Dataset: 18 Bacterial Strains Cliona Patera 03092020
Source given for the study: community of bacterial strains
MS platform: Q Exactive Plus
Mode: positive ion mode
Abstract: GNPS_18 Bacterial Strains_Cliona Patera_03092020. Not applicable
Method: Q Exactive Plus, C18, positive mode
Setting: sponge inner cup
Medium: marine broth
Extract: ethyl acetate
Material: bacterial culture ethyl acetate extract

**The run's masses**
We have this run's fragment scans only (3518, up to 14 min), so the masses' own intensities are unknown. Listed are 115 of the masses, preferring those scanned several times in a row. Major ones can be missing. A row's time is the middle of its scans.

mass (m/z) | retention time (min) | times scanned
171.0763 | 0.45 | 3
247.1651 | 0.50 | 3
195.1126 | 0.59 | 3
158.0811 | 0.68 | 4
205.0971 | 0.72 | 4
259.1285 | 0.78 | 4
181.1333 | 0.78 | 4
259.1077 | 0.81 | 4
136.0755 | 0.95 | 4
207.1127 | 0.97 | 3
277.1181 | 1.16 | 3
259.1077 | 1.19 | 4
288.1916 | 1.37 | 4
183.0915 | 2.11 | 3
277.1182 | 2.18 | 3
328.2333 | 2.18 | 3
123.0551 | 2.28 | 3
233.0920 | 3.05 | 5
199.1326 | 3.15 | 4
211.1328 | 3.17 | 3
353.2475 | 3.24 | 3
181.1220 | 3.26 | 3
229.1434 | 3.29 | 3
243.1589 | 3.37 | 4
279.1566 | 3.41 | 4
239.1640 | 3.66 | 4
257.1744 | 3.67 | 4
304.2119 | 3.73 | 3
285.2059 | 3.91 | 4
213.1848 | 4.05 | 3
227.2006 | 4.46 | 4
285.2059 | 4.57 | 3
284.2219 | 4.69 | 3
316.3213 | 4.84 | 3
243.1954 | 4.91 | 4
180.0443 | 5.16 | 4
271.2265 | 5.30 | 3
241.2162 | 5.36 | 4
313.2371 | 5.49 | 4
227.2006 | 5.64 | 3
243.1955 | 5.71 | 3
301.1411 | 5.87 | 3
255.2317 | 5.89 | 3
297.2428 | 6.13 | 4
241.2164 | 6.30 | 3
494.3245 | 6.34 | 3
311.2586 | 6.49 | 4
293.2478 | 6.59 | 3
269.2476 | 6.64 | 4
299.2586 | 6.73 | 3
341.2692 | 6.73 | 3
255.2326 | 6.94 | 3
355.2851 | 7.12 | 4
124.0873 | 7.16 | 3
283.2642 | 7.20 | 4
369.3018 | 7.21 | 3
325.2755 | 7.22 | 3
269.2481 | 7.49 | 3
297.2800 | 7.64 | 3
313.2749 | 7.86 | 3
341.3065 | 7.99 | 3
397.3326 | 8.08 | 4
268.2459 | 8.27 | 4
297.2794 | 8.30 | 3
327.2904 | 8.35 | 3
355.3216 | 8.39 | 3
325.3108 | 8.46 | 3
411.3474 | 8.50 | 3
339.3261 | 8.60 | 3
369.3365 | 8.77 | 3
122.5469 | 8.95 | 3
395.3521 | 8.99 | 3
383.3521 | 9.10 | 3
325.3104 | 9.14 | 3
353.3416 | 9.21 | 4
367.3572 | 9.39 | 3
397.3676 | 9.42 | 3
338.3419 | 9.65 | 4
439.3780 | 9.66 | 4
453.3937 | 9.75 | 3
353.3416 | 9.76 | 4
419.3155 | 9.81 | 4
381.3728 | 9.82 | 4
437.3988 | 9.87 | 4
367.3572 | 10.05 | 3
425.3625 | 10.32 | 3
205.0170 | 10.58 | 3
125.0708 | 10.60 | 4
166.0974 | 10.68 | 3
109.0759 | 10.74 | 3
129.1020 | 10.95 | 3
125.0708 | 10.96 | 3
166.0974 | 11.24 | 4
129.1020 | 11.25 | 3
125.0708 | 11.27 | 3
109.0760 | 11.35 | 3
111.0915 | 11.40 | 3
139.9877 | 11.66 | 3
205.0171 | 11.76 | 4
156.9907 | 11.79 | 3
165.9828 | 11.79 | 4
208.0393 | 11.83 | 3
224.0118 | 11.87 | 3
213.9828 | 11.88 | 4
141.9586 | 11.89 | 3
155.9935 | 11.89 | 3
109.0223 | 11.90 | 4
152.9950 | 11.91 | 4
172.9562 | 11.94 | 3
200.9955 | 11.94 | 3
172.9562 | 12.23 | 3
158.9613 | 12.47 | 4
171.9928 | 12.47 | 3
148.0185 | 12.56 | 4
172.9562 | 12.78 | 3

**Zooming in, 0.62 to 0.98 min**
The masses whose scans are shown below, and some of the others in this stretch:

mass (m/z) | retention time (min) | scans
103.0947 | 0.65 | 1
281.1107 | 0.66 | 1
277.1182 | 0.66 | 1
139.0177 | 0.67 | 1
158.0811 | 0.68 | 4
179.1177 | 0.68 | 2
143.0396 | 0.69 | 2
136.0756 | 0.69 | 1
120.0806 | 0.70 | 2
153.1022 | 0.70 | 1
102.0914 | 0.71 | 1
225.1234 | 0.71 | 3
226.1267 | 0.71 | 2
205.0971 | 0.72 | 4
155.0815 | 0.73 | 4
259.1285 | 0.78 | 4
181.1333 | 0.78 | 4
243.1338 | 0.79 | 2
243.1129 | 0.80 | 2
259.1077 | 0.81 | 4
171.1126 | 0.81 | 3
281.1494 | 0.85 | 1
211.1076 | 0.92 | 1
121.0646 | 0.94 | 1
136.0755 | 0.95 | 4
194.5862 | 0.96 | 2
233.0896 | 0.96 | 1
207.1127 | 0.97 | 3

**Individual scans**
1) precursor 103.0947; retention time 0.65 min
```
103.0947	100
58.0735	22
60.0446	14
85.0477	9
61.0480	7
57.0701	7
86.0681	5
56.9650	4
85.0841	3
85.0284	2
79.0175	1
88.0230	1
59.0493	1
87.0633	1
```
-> Ion formula C5H12NO+; adduct and structure open. The selected precursor is its M+1 isotope peak.

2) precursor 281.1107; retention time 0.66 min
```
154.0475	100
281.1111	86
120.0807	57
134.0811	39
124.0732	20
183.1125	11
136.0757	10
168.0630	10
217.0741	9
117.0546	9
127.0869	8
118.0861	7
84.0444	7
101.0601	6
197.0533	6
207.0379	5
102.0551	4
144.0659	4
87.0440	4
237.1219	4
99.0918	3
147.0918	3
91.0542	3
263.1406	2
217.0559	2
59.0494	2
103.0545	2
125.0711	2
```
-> C11H18N2NaO5+; most likely C11H18N2O5 as [M+Na]+. No structure assigned. (p = 0.99).
Peak assignments: 281.1111 = C11H18N2NaO5+ (precursor); 207.0379 = C7H8N2NaO4+ (loss of C4H10O); 197.0533 = C6H10N2NaO4+ (loss of C5H8O); 183.1125 = C9H15N2O2+ (loss of C2H3NaO3); 168.0630 = C6H11NNaO3+; 154.0475 = C5H9NNaO3+; 144.0659 = C6H10NO3+; 136.0757 = C8H10NO+; 134.0811 = C5H12NO3+; 127.0869 = C6H11N2O+; 124.0732 = C5H11NNaO+; 120.0807 = C8H10N+; 118.0861 = C5H12NO2+; 117.0546 = C5H9O3+; 102.0551 = C4H8NO2+; 101.0601 = C5H9O2+; 84.0444 = C4H6NO+

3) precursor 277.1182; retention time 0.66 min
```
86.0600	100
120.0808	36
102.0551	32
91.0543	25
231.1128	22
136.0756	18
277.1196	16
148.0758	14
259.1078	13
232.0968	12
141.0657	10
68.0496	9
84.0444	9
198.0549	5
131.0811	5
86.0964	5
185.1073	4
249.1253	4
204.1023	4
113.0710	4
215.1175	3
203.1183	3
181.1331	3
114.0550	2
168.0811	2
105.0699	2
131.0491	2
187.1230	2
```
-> C14H17N2O4+; most likely C14H16N2O4 as [M+H]+. No structure assigned. (p = 0.79).
Peak assignments: 277.1196 = C14H17N2O4+ (precursor); 259.1078 = C14H15N2O3+ (loss of H2O); 232.0968 = C13H14NO3+ (loss of CH3NO); 231.1128 = C13H15N2O2+ (loss of CH2O2); 204.1023 = C12H14NO2+ (loss of C2H3NO2); 198.0549 = C12H8NO2+; 185.1073 = C12H13N2+ (loss of C2H4O4); 148.0758 = C9H10NO+; 141.0657 = C6H9N2O2+; 136.0756 = C8H10NO+; 131.0811 = C5H11N2O2+; 120.0808 = C8H10N+; 102.0551 = C4H8NO2+; 91.0543 = C7H7+; 86.0964 = C5H12N+; 86.0600 = C4H8NO+; 84.0444 = C4H6NO+; 68.0496 = C4H6N+

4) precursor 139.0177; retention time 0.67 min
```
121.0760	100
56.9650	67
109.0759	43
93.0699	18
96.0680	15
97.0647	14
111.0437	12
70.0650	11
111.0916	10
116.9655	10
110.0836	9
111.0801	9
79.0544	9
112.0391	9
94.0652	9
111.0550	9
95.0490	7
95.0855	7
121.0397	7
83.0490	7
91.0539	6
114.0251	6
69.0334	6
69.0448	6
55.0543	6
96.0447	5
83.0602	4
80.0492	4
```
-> Probably not a sample metabolite as such: calcium adduct ion, CaC4H7N2O+. A better scan would help confirm this. (p = 0.77)

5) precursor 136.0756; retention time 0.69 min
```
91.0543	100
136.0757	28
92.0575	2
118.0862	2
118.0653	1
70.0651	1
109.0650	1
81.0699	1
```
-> Ion formula C8H10NO+; adduct and structure open. (p = 1.00).
Peak assignments: 136.0757 = C8H10NO+ (precursor); 91.0543 = C7H7+ (loss of CH3NO)

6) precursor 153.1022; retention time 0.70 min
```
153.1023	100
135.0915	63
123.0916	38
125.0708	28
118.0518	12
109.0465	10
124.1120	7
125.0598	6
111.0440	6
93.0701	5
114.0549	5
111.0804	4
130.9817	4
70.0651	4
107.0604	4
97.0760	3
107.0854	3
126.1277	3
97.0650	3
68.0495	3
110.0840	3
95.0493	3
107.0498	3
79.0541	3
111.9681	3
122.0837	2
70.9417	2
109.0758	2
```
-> Ion formula C8H13N2O+; adduct and structure open. (p = 0.97).
Peak assignments: 153.1023 = C8H13N2O+ (precursor); 135.0915 = C8H11N2+ (loss of H2O); 125.0708 = C6H9N2O+ (loss of C2H4); 123.0916 = C7H11N2+ (loss of CH2O); 111.0804 = C7H11O+ (loss of CH2N2); 107.0604 = C6H7N2+ (loss of C2H6O); 107.0498 = C7H7O+ (loss of CH6N2); 97.0760 = C5H9N2+ (loss of C3H4O); 97.0650 = C6H9O+ (loss of C2H4N2); 95.0493 = C6H7O+ (loss of C2H6N2); 93.0701 = C7H9+ (loss of CH4N2O); 79.0541 = C6H7+ (loss of C2H6N2O); 70.0651 = C4H8N+ (loss of C4H5NO); 68.0495 = C4H6N+ (loss of C4H7NO)

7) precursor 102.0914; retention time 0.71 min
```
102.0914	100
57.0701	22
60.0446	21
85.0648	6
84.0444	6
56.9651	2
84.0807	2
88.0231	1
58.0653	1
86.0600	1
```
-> Ion formula C5H12NO+; adduct and structure open. (p = 1.00).
Peak assignments: 102.0914 = C5H12NO+ (precursor); 85.0648 = C5H9O+ (loss of NH3); 84.0807 = C5H10N+ (loss of H2O); 60.0446 = C2H6NO+ (loss of C3H6); 58.0653 = C3H8N+ (loss of C2H4O); 57.0701 = C4H9+ (loss of CH3NO)

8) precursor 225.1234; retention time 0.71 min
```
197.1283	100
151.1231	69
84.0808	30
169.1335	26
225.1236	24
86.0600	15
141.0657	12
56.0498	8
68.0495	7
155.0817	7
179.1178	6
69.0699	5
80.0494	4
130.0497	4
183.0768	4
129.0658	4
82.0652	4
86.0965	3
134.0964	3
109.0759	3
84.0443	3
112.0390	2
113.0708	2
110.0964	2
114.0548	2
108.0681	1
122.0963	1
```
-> Ion formula C11H17N2O3+; adduct and structure open. (p = 1.00).
Peak assignments: 225.1236 = C11H17N2O3+ (precursor); 197.1283 = C10H17N2O2+ (loss of CO); 179.1178 = C10H15N2O+ (loss of CH2O2); 169.1335 = C9H17N2O+ (loss of C2O2); 155.0817 = C7H11N2O2+ (loss of C4H6O); 151.1231 = C9H15N2+ (loss of C2H2O3); 141.0657 = C6H9N2O2+ (loss of C5H8O); 130.0497 = C5H8NO3+ (loss of C6H9N); 86.0600 = C4H8NO+; 84.0808 = C5H10N+; 80.0494 = C5H6N+; 69.0699 = C5H9+; 68.0495 = C4H6N+; 56.0498 = C3H6N+

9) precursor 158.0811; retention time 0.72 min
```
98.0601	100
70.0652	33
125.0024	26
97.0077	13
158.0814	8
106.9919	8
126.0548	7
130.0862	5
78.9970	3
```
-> Ion formula C7H12NO3+; adduct and structure open. (p = 0.99).
Peak assignments: 158.0814 = C7H12NO3+ (precursor); 130.0862 = C6H12NO2+ (loss of CO); 126.0548 = C6H8NO2+ (loss of CH4O); 98.0601 = C5H8NO+ (loss of C2H4O2); 70.0652 = C4H8N+ (loss of C3H4O3)

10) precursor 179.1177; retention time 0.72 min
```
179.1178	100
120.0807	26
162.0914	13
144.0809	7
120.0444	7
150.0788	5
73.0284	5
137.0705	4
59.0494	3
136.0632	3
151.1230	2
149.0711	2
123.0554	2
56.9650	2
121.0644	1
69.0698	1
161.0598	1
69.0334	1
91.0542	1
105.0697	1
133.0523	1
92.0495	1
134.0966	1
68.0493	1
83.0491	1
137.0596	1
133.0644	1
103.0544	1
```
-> Ion formula C10H15N2O+; adduct and structure open. (p = 0.99).
Peak assignments: 179.1178 = C10H15N2O+ (precursor); 162.0914 = C10H12NO+ (loss of NH3); 151.1230 = C9H15N2+ (loss of CO); 150.0788 = C8H10N2O+•; 149.0711 = C8H9N2O+ (loss of C2H6); 144.0809 = C10H10N+ (loss of H2O + NH3); 137.0705 = C7H9N2O+ (loss of C3H6); 123.0554 = C6H7N2O+ (loss of C4H8); 121.0644 = C8H9O+ (loss of C2H6N2); 120.0807 = C8H10N+ (loss of C2H5NO); 120.0444 = C7H6NO+ (loss of C3H9N); 69.0698 = C5H9+; 59.0494 = C3H7O+

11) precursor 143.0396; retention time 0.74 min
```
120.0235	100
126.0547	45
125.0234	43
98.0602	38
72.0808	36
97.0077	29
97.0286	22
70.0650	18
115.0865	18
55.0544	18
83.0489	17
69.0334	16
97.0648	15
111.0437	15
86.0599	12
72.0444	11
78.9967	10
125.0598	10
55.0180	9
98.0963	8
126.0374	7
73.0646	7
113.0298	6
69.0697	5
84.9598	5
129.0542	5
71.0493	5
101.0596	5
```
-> By mass alone: 98.0602 C5H8NO+, 97.0648 C6H9O+, 72.0444 C3H6NO+, 70.0650 C4H8N+, 69.0697 C5H9+, 69.0334 C4H5O+. Commonly read as 70.0650 (proline immonium), though other structures fit.

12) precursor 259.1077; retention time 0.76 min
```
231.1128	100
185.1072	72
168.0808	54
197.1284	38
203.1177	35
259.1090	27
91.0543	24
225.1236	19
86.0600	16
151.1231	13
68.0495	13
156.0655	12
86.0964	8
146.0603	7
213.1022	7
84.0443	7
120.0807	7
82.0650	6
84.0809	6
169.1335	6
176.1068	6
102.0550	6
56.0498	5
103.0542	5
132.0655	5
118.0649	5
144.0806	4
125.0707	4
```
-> Ion formula C14H15N2O3+; adduct and structure open. (p = 0.98).
Peak assignments: 259.1090 = C14H15N2O3+ (precursor); 231.1128 = C13H15N2O2+ (loss of CO); 213.1022 = C13H13N2O+ (loss of CH2O2); 203.1177 = C12H15N2O+ (loss of C2O2); 185.1072 = C12H13N2+ (loss of C2H2O3); 176.1068 = C11H14NO+ (loss of C3HNO2); 168.0808 = C12H10N+ (loss of C2H5NO3); 156.0655 = C7H10NO3+; 146.0603 = C9H8NO+; 144.0806 = C10H10N+; 132.0655 = C5H10NO3+; 125.0707 = C6H9N2O+; 120.0807 = C8H10N+; 118.0649 = C8H8N+; 103.0542 = C8H7+; 102.0550 = C4H8NO2+; 91.0543 = C7H7+; 86.0600 = C4H8NO+; 84.0809 = C5H10N+; 84.0443 = C4H6NO+; 82.0650 = C5H8N+; 68.0495 = C4H6N+; 56.0498 = C3H6N+
Candidates for C14H14N2O3 [M+H]+, with the chance of each: 0.15 O=C1NC(=Cc2ccccc2)C(=O)N2CC(O)CC12 (in silico); 0.07 O=C1C(=Cc2ccccc2)NC(=O)C2(O)CCCN12; 0.78 none of these

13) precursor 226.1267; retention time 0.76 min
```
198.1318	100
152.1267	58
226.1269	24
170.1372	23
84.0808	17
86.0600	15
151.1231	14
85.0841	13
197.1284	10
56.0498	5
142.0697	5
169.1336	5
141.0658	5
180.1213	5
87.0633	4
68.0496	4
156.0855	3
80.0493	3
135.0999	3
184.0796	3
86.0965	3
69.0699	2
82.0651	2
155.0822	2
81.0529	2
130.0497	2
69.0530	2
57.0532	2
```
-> Ion formula C11H17N2O3+; adduct and structure open. The selected precursor is its M+1 isotope peak.

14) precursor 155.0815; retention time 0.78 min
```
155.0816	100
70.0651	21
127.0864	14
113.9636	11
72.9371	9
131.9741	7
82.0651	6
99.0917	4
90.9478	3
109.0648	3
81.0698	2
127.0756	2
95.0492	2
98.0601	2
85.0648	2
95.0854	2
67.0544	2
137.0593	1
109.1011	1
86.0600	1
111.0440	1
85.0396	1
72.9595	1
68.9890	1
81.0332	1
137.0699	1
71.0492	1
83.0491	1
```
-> Ion formula C7H11N2O2+; adduct and structure open. May be an in-source fragment. (p = 0.99).
Peak assignments: 155.0816 = C7H11N2O2+ (precursor); 127.0864 = C6H11N2O+ (loss of CO); 111.0440 = C6H7O2+ (loss of CH4N2); 99.0917 = C5H11N2+ (loss of C2O2); 98.0601 = C5H8NO+ (loss of C2H3NO); 95.0492 = C6H7O+ (loss of CH4N2O); 86.0600 = C4H8NO+ (loss of C3H3NO); 85.0648 = C5H9O+ (loss of C2H2N2O); 82.0651 = C5H8N+ (loss of C2H3NO2); 81.0698 = C6H9+ (loss of CH2N2O2); 70.0651 = C4H8N+ (loss of C3H3NO2); 67.0544 = C5H7+ (loss of C2H4N2O2)

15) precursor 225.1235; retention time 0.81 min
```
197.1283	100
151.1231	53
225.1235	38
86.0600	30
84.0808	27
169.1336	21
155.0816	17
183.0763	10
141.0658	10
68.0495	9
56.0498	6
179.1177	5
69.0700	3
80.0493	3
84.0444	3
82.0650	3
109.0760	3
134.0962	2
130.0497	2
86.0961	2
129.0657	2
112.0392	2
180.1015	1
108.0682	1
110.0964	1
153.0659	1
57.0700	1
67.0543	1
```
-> Ion formula C11H17N2O3+; adduct and structure open. (p = 1.00).
Peak assignments: 225.1235 = C11H17N2O3+ (precursor); 197.1283 = C10H17N2O2+ (loss of CO); 183.0763 = C8H11N2O3+ (loss of C3H6); 179.1177 = C10H15N2O+ (loss of CH2O2); 169.1336 = C9H17N2O+ (loss of C2O2); 155.0816 = C7H11N2O2+ (loss of C4H6O); 151.1231 = C9H15N2+ (loss of C2H2O3); 141.0658 = C6H9N2O2+ (loss of C5H8O); 86.0600 = C4H8NO+; 84.0808 = C5H10N+; 68.0495 = C4H6N+; 56.0498 = C3H6N+

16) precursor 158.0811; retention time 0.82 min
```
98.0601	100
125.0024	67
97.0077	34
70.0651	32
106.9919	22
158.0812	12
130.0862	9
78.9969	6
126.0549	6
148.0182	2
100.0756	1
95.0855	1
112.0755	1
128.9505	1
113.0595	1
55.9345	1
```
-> Ion formula C7H12NO3+; adduct and structure open. (p = 1.00).
Peak assignments: 158.0812 = C7H12NO3+ (precursor); 130.0862 = C6H12NO2+ (loss of CO); 126.0549 = C6H8NO2+ (loss of CH4O); 98.0601 = C5H8NO+ (loss of C2H4O2); 70.0651 = C4H8N+ (loss of C3H4O3)

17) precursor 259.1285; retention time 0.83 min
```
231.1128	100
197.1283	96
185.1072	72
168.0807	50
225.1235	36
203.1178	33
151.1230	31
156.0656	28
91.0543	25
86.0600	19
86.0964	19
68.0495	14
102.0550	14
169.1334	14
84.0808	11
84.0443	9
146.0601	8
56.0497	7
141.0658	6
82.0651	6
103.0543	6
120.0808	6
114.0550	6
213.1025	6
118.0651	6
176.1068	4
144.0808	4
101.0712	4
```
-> By mass alone: 156.0656 C7H10NO3+, 151.1230 C9H15N2+, 141.0658 C6H9N2O2+, 120.0808 C8H10N+, 114.0550 C5H8NO2+, 102.0550 C4H8NO2+, 91.0543 C7H7+, 86.0964 C5H12N+, 86.0600 C4H8NO+, 84.0808 C5H10N+, 84.0443 C4H6NO+, 82.0651 C5H8N+, 68.0495 C4H6N+, 56.0497 C3H6N+. Commonly read as 91.0543 (benzyl or tropylium), 86.0964 (leucine or isoleucine immonium), though other structures fit.

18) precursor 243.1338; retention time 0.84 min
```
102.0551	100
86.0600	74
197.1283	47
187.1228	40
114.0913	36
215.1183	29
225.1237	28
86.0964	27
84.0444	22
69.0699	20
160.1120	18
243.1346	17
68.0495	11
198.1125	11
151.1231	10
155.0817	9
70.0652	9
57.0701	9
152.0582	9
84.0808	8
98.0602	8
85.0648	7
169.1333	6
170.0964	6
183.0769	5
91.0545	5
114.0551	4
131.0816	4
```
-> C11H19N2O4+; most likely C11H18N2O4 as [M+H]+. No structure assigned. (p = 0.80).
Peak assignments: 243.1346 = C11H19N2O4+ (precursor); 225.1237 = C11H17N2O3+ (loss of H2O); 198.1125 = C10H16NO3+ (loss of CH3NO); 197.1283 = C10H17N2O2+ (loss of CH2O2); 183.0769 = C8H11N2O3+ (loss of C3H8O); 169.1333 = C9H17N2O+ (loss of C2H2O3); 155.0817 = C7H11N2O2+ (loss of C4H8O2); 151.1231 = C9H15N2+ (loss of C2H4O4); 131.0816 = C5H11N2O2+; 114.0913 = C6H12NO+; 114.0551 = C5H8NO2+; 102.0551 = C4H8NO2+; 98.0602 = C5H8NO+; 91.0545 = C7H7+; 86.0964 = C5H12N+; 86.0600 = C4H8NO+; 85.0648 = C5H9O+; 84.0808 = C5H10N+; 84.0444 = C4H6NO+; 70.0652 = C4H8N+; 69.0699 = C5H9+; 68.0495 = C4H6N+; 57.0701 = C4H9+

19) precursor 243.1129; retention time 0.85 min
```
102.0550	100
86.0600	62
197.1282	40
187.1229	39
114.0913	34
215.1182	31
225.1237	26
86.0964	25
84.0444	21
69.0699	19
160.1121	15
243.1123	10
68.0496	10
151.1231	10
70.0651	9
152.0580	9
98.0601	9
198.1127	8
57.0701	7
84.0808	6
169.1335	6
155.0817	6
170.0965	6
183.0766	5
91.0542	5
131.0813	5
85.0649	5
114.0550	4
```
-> Ion formula C14H15N2O2+; adduct and structure open. (p = 0.99).
Peak assignments: 243.1123 = C14H15N2O2+ (precursor); 215.1182 = C13H15N2O+ (loss of CO); 187.1229 = C12H15N2+ (loss of C2O2); 170.0965 = C12H12N+ (loss of C2H3NO2); 160.1121 = C11H14N+ (loss of C3HNO2); 155.0817 = C7H11N2O2+ (loss of C7H4); 114.0550 = C5H8NO2+; 102.0550 = C4H8NO2+; 98.0601 = C5H8NO+; 91.0542 = C7H7+; 86.0600 = C4H8NO+; 85.0649 = C5H9O+; 84.0808 = C5H10N+; 84.0444 = C4H6NO+; 70.0651 = C4H8N+; 69.0699 = C5H9+; 68.0496 = C4H6N+; 57.0701 = C4H9+
Candidates, with the chance of each: 0.47 cyclo(6,7-en-Pro-Phe), O=C1NC(Cc2ccccc2)C(=O)N2CCC=C12 as [M+H]+; 0.08 cyclo(-L-Phe-D-6-Hyp), O=C1C(Cc2ccccc2)N=C(O)C2(O)CCCN12 as [M+H-H2O]+; 0.04 3S-hydroxylcyclo(S-Pro-S-Phe), O=C1NC(Cc2ccccc2)C(=O)N2C(O)CCC12 as [M+H-H2O]+; 0.41 none of these

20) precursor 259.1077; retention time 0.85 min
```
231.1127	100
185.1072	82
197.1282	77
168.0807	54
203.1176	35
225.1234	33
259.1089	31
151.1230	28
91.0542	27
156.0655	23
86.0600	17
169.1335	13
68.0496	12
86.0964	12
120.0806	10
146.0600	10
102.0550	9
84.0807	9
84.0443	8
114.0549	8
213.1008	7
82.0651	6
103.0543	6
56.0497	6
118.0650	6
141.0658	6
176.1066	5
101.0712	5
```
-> Ion formula C14H15N2O3+; adduct and structure open. (p = 0.98).
Peak assignments: 259.1089 = C14H15N2O3+ (precursor); 231.1127 = C13H15N2O2+ (loss of CO); 203.1176 = C12H15N2O+ (loss of C2O2); 185.1072 = C12H13N2+ (loss of C2H2O3); 176.1066 = C11H14NO+ (loss of C3HNO2); 168.0807 = C12H10N+ (loss of C2H5NO3); 156.0655 = C7H10NO3+; 146.0600 = C9H8NO+; 141.0658 = C6H9N2O2+; 120.0806 = C8H10N+; 118.0650 = C8H8N+; 114.0549 = C5H8NO2+; 103.0543 = C8H7+; 102.0550 = C4H8NO2+; 101.0712 = C4H9N2O+; 91.0542 = C7H7+; 86.0600 = C4H8NO+; 84.0807 = C5H10N+; 84.0443 = C4H6NO+; 82.0651 = C5H8N+; 68.0496 = C4H6N+; 56.0497 = C3H6N+
Candidates for C14H14N2O3 [M+H]+, with the chance of each: 0.15 O=C1NC(=Cc2ccccc2)C(=O)N2CC(O)CC12 (in silico); 0.07 O=C1C(=Cc2ccccc2)NC(=O)C2(O)CCCN12; 0.78 none of these

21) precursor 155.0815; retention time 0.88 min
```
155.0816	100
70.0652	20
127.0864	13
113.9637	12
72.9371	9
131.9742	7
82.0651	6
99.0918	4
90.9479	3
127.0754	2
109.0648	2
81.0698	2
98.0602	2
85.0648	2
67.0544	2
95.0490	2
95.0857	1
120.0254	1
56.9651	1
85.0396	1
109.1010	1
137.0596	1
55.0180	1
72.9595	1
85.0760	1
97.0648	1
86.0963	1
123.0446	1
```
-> Ion formula C7H11N2O2+; adduct and structure open. May be an in-source fragment. (p = 0.99).
Peak assignments: 155.0816 = C7H11N2O2+ (precursor); 127.0864 = C6H11N2O+ (loss of CO); 99.0918 = C5H11N2+ (loss of C2O2); 98.0602 = C5H8NO+ (loss of C2H3NO); 95.0490 = C6H7O+ (loss of CH4N2O); 85.0648 = C5H9O+ (loss of C2H2N2O); 85.0396 = C3H5N2O+ (loss of C4H6O); 82.0651 = C5H8N+ (loss of C2H3NO2); 81.0698 = C6H9+ (loss of CH2N2O2); 70.0652 = C4H8N+ (loss of C3H3NO2); 67.0544 = C5H7+ (loss of C2H4N2O2)

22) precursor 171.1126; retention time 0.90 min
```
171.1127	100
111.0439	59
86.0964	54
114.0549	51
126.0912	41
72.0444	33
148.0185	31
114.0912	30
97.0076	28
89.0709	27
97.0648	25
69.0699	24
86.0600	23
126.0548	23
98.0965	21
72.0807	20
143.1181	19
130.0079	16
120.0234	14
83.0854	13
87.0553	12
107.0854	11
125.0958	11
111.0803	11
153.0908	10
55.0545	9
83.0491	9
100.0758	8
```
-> Ion formula probably C8H15N2O2+. (p = 0.78).
Peak assignments: 171.1127 = C8H15N2O2+ (precursor); 143.1181 = C7H15N2O+ (loss of CO); 126.0912 = C7H12NO+ (loss of CH3NO); 126.0548 = C6H8NO2+ (loss of C2H7N); 114.0912 = C6H12NO+ (loss of C2H3NO); 114.0549 = C5H8NO2+ (loss of C3H7N); 111.0803 = C7H11O+ (loss of CH4N2O); 111.0439 = C6H7O2+ (loss of C2H8N2); 100.0758 = C5H10NO+ (loss of C3H5NO); 98.0965 = C6H12N+ (loss of C2H3NO2); 97.0648 = C6H9O+ (loss of C2H6N2O); 89.0709 = C3H9N2O+ (loss of C5H6O); 87.0553 = C3H7N2O+ (loss of C5H8O); 86.0964 = C5H12N+ (loss of C3H3NO2); 86.0600 = C4H8NO+ (loss of C4H7NO); 83.0854 = C6H11+ (loss of C2H4N2O2); 83.0491 = C5H7O+ (loss of C3H8N2O); 72.0807 = C4H10N+ (loss of C4H5NO2); 72.0444 = C3H6NO+ (loss of C5H9NO); 69.0699 = C5H9+; 55.0545 = C4H7+

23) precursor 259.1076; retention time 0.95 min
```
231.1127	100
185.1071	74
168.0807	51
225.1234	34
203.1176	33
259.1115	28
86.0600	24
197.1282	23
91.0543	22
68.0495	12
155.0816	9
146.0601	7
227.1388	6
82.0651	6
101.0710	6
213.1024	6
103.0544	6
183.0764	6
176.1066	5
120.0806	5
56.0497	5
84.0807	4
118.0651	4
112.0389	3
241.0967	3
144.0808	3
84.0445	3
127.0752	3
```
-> C14H15N2O3+; most likely C14H14N2O3 as [M+H]+. No structure assigned. (p = 0.71).
Peak assignments: 231.1127 = C13H15N2O2+ (loss of CO); 213.1024 = C13H13N2O+ (loss of CH2O2); 203.1176 = C12H15N2O+ (loss of C2O2); 185.1071 = C12H13N2+ (loss of C2H2O3); 183.0764 = C8H11N2O3+ (loss of C6H4); 176.1066 = C11H14NO+ (loss of C3HNO2); 168.0807 = C12H10N+ (loss of C2H5NO3); 155.0816 = C7H11N2O2+; 146.0601 = C9H8NO+; 120.0806 = C8H10N+; 103.0544 = C8H7+; 101.0710 = C4H9N2O+; 91.0543 = C7H7+; 86.0600 = C4H8NO+; 82.0651 = C5H8N+; 68.0495 = C4H6N+; 56.0497 = C3H6N+
Candidates for C14H14N2O3 [M+H]+, with the chance of each: 0.19 O=C1NC(=Cc2ccccc2)C(=O)N2CC(O)CC12 (in silico); 0.04 O=C1C(=Cc2ccccc2)NC(=O)C2(O)CCCN12; 0.77 none of these

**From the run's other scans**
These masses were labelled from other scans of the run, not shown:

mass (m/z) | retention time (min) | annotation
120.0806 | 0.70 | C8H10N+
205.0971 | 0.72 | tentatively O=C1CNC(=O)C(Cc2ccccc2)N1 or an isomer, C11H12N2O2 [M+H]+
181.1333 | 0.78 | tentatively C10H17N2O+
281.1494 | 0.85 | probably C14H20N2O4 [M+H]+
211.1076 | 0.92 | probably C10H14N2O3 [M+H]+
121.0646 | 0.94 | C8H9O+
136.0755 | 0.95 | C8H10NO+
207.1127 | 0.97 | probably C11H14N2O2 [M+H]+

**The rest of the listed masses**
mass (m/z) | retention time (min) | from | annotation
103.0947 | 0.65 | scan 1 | perhaps an isotope peak of C5H12NO+
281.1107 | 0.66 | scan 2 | probably C11H18N2O5 [M+Na]+
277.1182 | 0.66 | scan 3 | probably C14H16N2O4 [M+H]+
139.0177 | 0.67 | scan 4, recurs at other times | probably a calcium adduct ion (perhaps background, or a peak's tail)
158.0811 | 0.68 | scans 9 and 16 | C7H12NO3+
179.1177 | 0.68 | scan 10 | C10H15N2O+
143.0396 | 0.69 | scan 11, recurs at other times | unassigned (perhaps background, or a peak's tail)
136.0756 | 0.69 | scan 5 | C8H10NO+
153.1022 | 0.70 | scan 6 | C8H13N2O+
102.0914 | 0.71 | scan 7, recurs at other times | C5H12NO+ (perhaps background, or a peak's tail)
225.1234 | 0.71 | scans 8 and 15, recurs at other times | C11H17N2O3+ (perhaps background, or a peak's tail)
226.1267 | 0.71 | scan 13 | perhaps an isotope peak of C11H17N2O3+
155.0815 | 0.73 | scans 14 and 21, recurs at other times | C7H11N2O2+ (perhaps background, or a peak's tail)
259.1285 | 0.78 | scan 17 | unassigned
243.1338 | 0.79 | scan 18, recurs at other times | probably C11H18N2O4 [M+H]+ (perhaps background, or a peak's tail)
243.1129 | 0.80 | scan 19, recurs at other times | C14H15N2O2+ (perhaps background, or a peak's tail)
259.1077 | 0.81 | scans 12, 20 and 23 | probably C14H14N2O3 [M+H]+
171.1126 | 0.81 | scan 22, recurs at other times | tentatively C8H15N2O2+ (perhaps background, or a peak's tail)
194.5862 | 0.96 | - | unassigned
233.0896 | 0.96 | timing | probably [M+Na]+ of the molecule that gives 211.1076 (C10H14N2O3)

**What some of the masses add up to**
- At 0.92 min, 2 masses probably come from one molecule, C10H14N2O3: 211.1076 [M+H]+ and 233.0896 [M+Na]+.